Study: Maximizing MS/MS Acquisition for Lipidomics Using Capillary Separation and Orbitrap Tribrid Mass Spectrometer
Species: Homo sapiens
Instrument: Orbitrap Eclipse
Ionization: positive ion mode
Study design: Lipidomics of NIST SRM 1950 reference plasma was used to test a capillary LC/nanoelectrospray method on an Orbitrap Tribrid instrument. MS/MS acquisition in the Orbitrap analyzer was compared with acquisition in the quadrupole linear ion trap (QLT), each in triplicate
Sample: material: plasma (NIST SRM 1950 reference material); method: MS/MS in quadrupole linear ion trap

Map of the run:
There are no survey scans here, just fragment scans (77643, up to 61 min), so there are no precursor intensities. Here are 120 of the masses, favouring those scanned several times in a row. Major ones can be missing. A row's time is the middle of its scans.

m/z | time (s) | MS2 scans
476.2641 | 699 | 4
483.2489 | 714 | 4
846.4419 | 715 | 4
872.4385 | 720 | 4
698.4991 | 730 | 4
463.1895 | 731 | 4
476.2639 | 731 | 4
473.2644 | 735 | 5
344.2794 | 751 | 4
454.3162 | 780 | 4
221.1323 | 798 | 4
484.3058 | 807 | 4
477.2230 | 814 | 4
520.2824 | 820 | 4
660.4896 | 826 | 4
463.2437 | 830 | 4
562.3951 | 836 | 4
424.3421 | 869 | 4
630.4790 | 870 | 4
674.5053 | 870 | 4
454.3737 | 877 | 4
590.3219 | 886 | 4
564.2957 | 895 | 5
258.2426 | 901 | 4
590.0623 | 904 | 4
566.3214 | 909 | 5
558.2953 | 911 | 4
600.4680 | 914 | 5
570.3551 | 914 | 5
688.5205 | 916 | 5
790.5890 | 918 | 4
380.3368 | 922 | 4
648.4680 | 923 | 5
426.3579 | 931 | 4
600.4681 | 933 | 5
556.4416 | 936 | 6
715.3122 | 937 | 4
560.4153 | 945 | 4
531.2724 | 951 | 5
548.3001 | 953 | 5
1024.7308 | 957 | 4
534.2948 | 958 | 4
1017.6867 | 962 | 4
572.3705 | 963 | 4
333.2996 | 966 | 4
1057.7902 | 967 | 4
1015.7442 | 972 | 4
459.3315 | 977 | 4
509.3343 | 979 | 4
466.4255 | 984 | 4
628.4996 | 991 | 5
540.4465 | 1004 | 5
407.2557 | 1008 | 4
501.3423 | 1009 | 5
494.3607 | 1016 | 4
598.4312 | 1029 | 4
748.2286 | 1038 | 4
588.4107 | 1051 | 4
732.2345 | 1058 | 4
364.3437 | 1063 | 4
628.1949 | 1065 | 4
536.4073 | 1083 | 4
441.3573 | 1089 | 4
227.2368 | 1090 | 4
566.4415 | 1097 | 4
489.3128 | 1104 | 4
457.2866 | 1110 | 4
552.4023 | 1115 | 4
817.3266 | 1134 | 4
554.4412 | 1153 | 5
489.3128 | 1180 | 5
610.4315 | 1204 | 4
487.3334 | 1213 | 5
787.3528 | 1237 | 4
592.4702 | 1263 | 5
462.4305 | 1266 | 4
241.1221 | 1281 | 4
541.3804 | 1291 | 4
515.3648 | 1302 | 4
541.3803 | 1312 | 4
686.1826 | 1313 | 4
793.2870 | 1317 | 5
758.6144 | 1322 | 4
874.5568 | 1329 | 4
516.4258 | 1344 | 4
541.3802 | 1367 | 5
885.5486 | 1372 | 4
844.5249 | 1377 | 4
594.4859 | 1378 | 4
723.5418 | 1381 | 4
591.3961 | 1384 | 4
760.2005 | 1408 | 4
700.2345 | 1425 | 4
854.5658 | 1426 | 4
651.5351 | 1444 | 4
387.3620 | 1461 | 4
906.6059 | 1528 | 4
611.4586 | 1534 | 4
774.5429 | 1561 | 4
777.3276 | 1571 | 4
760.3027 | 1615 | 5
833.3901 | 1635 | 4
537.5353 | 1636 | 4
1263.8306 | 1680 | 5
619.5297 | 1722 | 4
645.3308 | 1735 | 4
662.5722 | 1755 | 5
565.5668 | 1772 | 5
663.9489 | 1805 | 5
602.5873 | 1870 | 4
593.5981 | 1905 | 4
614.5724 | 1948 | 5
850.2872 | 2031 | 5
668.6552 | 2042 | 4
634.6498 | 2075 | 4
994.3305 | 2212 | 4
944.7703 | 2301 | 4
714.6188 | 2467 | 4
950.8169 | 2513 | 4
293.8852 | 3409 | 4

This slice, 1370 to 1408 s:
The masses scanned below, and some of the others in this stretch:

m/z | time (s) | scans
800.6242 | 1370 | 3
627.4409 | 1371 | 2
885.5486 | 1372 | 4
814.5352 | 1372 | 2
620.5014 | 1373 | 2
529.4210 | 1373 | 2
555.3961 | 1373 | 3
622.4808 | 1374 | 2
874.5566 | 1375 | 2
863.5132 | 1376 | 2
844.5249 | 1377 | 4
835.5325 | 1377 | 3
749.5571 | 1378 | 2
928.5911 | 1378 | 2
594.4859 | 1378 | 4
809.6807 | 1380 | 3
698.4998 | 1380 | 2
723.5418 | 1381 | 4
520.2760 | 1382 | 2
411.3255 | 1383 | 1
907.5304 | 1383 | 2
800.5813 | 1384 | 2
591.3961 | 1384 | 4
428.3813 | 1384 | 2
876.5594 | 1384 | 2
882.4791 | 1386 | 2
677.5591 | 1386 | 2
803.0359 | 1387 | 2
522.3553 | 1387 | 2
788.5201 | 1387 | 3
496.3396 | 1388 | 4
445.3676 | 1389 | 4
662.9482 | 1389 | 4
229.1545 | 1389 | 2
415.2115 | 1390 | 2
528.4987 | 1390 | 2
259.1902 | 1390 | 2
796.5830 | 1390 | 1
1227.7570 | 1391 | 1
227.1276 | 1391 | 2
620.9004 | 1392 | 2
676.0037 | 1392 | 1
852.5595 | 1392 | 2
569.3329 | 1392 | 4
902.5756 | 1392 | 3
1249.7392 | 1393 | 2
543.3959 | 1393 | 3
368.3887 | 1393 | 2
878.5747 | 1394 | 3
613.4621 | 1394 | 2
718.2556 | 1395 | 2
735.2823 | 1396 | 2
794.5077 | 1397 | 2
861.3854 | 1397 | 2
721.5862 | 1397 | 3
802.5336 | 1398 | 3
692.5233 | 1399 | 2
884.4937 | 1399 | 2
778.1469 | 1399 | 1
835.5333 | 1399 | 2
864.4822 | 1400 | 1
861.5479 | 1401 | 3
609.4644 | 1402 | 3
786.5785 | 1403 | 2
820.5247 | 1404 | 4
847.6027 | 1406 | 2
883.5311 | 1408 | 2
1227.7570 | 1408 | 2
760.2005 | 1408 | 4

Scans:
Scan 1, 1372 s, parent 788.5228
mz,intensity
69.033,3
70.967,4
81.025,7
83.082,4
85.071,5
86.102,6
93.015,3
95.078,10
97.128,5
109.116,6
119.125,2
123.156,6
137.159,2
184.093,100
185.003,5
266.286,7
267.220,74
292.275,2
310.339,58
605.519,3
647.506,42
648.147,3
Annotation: Best ion formula, uncertain: C45H75NO8P+.

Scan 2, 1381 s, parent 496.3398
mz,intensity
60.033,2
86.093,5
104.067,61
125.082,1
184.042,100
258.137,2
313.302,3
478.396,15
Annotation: Best ion formula, uncertain: C24H51NO7P+. A better scan would help confirm this.

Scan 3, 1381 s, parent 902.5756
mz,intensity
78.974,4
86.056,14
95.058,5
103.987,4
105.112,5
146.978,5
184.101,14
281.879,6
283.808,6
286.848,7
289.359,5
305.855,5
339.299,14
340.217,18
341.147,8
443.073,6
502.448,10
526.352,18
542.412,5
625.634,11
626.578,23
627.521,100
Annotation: Best ion formula, uncertain: C47H85NO13P+. This ion alone may not settle the call.

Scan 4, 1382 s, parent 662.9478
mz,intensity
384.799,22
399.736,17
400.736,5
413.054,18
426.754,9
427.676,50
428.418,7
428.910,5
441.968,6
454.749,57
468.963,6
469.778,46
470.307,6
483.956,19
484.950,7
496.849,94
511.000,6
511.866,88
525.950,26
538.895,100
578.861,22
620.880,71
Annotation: Likely inorganic or metal-containing ion.

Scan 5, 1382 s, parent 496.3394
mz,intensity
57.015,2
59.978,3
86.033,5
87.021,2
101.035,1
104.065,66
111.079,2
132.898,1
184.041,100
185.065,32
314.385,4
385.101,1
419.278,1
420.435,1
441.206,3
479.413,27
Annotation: Best ion formula, uncertain: C24H51NO7P+. A better scan would help confirm this.

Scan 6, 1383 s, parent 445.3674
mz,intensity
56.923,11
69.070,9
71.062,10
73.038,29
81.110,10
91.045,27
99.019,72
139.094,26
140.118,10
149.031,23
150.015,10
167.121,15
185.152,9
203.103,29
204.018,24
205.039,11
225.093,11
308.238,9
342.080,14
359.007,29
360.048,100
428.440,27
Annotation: Likely siloxane background ion. A better scan would help confirm this.

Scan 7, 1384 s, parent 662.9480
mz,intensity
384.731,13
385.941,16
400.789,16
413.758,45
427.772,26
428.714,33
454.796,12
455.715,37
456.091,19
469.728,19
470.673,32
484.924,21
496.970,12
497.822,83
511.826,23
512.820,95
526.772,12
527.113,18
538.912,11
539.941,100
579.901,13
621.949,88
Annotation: Likely inorganic or metal-containing ion.

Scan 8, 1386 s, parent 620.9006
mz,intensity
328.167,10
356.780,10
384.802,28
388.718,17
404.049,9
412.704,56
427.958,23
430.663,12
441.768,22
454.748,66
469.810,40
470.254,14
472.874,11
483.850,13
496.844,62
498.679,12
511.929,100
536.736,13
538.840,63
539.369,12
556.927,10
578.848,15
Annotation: Likely inorganic or metal-containing ion.

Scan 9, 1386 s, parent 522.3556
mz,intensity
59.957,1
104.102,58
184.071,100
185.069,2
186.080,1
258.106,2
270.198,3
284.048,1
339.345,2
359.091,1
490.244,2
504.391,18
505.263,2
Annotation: The ion is C26H53NO7P+.

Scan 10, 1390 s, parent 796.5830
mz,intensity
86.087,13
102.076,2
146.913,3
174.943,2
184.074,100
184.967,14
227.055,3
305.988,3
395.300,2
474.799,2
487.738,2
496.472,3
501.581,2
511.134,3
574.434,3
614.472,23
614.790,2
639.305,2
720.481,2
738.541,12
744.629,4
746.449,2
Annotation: Fragment formulas: 738.541 C42H77NO7P+, 614.472 C31H69NO8P+. Precursor ion composition C45H83NO8P+; no structure assigned.

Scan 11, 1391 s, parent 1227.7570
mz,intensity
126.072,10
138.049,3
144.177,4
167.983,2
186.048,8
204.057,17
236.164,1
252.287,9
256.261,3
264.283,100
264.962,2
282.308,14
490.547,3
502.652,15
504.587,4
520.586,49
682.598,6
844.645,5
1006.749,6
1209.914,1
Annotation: The ion is C60H111N2O23+. A better scan would help confirm this.

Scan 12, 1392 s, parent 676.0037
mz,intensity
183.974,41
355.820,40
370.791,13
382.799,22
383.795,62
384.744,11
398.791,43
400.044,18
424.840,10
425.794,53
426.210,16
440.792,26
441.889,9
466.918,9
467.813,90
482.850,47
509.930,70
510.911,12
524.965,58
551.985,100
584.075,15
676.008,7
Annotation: Likely inorganic or metal-containing ion.

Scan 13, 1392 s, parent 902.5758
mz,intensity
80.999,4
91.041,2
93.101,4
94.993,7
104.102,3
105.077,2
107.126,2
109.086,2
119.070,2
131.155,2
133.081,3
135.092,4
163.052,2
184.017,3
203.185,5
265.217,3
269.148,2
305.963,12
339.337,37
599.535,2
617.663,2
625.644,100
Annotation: Best ion formula, uncertain: C47H85NO13P+. A better scan would help confirm this.

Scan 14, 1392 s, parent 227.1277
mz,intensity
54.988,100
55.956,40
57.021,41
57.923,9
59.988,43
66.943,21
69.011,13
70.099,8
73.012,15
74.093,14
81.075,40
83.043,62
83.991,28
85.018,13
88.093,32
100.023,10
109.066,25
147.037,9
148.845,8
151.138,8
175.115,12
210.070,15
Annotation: The ion is C12H19O4+. A better scan would help confirm this. Some main peaks are unassigned, so the spectrum may be mixed.

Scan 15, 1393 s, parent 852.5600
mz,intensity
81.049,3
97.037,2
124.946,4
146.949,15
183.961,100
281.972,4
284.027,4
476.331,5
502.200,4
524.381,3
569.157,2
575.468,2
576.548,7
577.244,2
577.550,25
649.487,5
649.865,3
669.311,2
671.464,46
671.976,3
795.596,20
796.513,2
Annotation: Best ion formula, uncertain: C43H83NO13P+. A better scan would help confirm this. Some main peaks are unassigned, so the spectrum may be mixed.

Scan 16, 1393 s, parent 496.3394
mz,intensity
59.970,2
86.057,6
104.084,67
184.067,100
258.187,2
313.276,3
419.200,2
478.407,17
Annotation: Best ion formula, uncertain: C24H51NO7P+. Some main peaks are unassigned, so the spectrum may be mixed.

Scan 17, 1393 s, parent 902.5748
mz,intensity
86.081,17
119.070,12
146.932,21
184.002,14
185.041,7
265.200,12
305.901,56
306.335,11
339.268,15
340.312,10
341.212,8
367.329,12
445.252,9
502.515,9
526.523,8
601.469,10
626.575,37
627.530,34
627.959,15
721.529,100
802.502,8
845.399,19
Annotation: A weak lead: PI 38:5, C47H81O13P, [M+NH4]+. A better scan would help confirm this.

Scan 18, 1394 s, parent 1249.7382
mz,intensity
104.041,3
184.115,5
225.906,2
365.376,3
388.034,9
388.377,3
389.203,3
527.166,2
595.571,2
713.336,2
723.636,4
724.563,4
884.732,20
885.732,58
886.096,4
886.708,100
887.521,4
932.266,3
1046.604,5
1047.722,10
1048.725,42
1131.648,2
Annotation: [M+Na]+ of C60H110N2O23; a weak lead is CCCCCCCCCCCCCC=CC(O)C(COC1OC(CO)C(OC2OC(CO)C(OC3OC(CO)C(O)C(O)C3NC(C)=O)C(OC3OC(CO)C(O)C(O)C3O)C2O)C(O)C1O)NC(=O)CCCCCCCCCCCCCCC or something close to it. Class: Sphingolipids. A better scan would help confirm this.

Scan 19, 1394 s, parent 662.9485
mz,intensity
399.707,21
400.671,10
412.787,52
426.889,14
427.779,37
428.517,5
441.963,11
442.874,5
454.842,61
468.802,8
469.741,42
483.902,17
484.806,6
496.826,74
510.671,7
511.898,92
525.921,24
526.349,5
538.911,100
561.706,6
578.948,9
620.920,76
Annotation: Likely inorganic or metal-containing ion.

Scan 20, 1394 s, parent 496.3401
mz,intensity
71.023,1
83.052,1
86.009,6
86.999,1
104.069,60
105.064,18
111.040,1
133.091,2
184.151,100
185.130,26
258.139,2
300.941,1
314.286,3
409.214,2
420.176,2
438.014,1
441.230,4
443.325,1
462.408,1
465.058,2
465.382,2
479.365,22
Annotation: The ion is C24H51NO7P+. A better scan would help confirm this. Some main peaks are unassigned, so the spectrum may be mixed.

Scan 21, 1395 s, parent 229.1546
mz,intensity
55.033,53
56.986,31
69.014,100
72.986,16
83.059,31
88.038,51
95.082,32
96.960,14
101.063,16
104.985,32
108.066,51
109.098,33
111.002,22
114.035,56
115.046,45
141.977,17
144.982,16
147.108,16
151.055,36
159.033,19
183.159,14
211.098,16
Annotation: Best ion formula, uncertain: C11H21N2O3+. A better scan would help confirm this.

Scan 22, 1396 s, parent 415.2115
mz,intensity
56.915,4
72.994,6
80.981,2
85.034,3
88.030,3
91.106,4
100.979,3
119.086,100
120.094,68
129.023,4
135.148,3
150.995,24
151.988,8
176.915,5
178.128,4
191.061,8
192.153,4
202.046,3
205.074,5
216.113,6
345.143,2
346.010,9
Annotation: Best ion formula, uncertain: C24H31O6+.
Chance of each structure:
- Schizandrin, COc1cc2c(c(OC)c1OC)-c1c(cc(OC)c(OC)c1OC)CC(C)(O)C(C)C2 as [M+H-H2O]+ (24%)
- Dimethyldibenzylidene sorbitol, Cc1ccc(C2OC3COC(c4ccc(C)c(C)c4)OC3C(C(O)CO)O2)cc1C as [M+H]+ (5%)
- other (71%)

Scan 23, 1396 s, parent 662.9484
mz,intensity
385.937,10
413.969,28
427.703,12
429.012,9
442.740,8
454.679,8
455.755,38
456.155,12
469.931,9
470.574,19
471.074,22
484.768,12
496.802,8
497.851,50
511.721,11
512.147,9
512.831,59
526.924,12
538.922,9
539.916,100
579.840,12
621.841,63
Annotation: Likely inorganic or metal-containing ion.

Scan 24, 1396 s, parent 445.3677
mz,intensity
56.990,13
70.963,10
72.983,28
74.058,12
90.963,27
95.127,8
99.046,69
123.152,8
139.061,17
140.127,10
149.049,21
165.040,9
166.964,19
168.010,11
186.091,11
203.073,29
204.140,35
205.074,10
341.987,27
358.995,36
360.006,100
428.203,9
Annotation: No annotation.

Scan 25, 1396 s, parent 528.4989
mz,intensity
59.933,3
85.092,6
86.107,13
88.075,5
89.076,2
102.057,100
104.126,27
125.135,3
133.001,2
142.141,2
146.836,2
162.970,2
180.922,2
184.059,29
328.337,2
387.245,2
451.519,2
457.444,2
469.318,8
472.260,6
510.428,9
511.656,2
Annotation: Best ion formula, uncertain: C32H66NO4+.

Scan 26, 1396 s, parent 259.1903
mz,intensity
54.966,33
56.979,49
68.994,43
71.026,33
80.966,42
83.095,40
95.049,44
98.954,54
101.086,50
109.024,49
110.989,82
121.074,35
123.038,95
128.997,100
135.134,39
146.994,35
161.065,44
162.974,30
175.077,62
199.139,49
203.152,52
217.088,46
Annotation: No confident match or formula.

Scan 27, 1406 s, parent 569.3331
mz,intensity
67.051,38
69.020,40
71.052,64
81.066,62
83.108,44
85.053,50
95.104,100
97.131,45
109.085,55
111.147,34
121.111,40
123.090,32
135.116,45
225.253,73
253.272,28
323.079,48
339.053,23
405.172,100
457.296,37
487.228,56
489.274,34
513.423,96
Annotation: Not annotated.

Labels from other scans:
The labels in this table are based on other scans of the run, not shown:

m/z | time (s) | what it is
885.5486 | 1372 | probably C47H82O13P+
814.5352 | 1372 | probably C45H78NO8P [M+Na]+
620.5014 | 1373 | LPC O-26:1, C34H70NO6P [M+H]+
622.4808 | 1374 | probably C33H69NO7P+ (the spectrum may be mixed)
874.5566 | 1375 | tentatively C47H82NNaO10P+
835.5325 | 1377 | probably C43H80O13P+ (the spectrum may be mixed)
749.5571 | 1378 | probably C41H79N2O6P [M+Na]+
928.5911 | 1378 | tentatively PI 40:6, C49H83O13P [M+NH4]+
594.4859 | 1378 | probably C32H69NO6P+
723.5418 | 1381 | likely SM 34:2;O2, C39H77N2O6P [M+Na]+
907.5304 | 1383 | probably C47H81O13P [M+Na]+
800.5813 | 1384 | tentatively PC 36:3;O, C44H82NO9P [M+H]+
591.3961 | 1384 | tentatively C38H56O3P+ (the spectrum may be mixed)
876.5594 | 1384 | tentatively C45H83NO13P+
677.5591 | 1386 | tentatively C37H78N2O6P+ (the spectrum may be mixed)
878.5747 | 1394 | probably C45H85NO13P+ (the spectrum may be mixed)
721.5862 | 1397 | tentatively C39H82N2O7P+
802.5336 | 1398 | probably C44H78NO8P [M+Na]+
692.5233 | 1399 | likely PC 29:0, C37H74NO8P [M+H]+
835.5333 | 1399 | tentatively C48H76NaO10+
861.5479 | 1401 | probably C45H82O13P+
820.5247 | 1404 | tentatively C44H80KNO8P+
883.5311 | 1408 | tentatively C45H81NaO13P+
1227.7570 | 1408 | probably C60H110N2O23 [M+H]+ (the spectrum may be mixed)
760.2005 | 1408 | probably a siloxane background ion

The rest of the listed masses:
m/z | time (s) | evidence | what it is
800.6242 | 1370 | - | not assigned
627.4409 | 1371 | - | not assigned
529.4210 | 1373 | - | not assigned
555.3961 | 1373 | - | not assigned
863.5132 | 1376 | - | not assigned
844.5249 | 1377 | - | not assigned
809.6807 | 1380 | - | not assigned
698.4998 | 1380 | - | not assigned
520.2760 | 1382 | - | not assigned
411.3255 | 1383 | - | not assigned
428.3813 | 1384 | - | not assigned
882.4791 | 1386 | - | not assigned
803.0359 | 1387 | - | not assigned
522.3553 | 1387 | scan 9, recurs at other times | probably C26H53NO7P+ (perhaps background, or a peak's tail)
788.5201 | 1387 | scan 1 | tentatively C45H75NO8P+
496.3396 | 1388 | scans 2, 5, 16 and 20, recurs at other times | tentatively C24H51NO7P+ (perhaps background, or a peak's tail)
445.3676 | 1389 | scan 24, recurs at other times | not assigned (perhaps background, or a peak's tail)
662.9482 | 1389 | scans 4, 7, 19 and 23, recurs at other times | probably an inorganic or metal-containing ion (perhaps background, or a peak's tail)
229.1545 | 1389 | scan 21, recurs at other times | tentatively C11H21N2O3+ (perhaps background, or a peak's tail)
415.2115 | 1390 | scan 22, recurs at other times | tentatively C24H31O6+ (perhaps background, or a peak's tail)
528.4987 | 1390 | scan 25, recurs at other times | tentatively C32H66NO4+ (perhaps background, or a peak's tail)
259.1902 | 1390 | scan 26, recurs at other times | not assigned (perhaps background, or a peak's tail)
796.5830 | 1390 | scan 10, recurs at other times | C45H83NO8P+ (perhaps background, or a peak's tail)
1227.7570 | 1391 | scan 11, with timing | probably [M+H]+ of the molecule that gives 1249.7392 (C60H110N2O23)
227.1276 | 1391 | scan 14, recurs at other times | probably C12H19O4+ (the spectrum may be mixed) (perhaps background, or a peak's tail)
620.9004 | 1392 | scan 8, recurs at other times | probably an inorganic or metal-containing ion (perhaps background, or a peak's tail)
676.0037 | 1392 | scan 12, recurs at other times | probably an inorganic or metal-containing ion (perhaps background, or a peak's tail)
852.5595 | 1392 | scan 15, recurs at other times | tentatively C43H83NO13P+ (the spectrum may be mixed) (perhaps background, or a peak's tail)
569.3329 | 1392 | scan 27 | not assigned
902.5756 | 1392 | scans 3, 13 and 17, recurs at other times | tentatively PI 38:5, C47H81O13P [M+NH4]+ (perhaps background, or a peak's tail)
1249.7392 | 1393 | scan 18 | tentatively CCCCCCCCCCCCCC=CC(O)C(COC1OC(CO)C(OC2OC(CO)C(OC3OC(CO)C(O)C(O)C3NC(C)=O)C(OC3OC(CO)C(O)C(O)C3O)C2O)C(O)C1O)NC(=O)CCCCCCCCCCCCCCC or an isomer, C60H110N2O23 [M+Na]+
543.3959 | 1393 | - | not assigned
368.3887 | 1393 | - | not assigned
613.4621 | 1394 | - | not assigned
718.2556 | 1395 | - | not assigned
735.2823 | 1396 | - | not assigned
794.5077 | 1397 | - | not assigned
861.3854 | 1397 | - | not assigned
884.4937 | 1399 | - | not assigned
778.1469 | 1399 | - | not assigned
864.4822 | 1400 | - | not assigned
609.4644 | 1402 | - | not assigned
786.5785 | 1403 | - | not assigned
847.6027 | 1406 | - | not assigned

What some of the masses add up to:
- At 1393 s, 2 masses probably come from one molecule, tentatively CCCCCCCCCCCCCC=CC(O)C(COC1OC(CO)C(OC2OC(CO)C(OC3OC(CO)C(O)C(O)C3NC(C)=O)C(OC3OC(CO)C(O)C(O)C3O)C2O)C(O)C1O)NC(=O)CCCCCCCCCCCCCCC or an isomer (C60H110N2O23): 1249.7392 [M+Na]+ and 1227.7570 [M+H]+.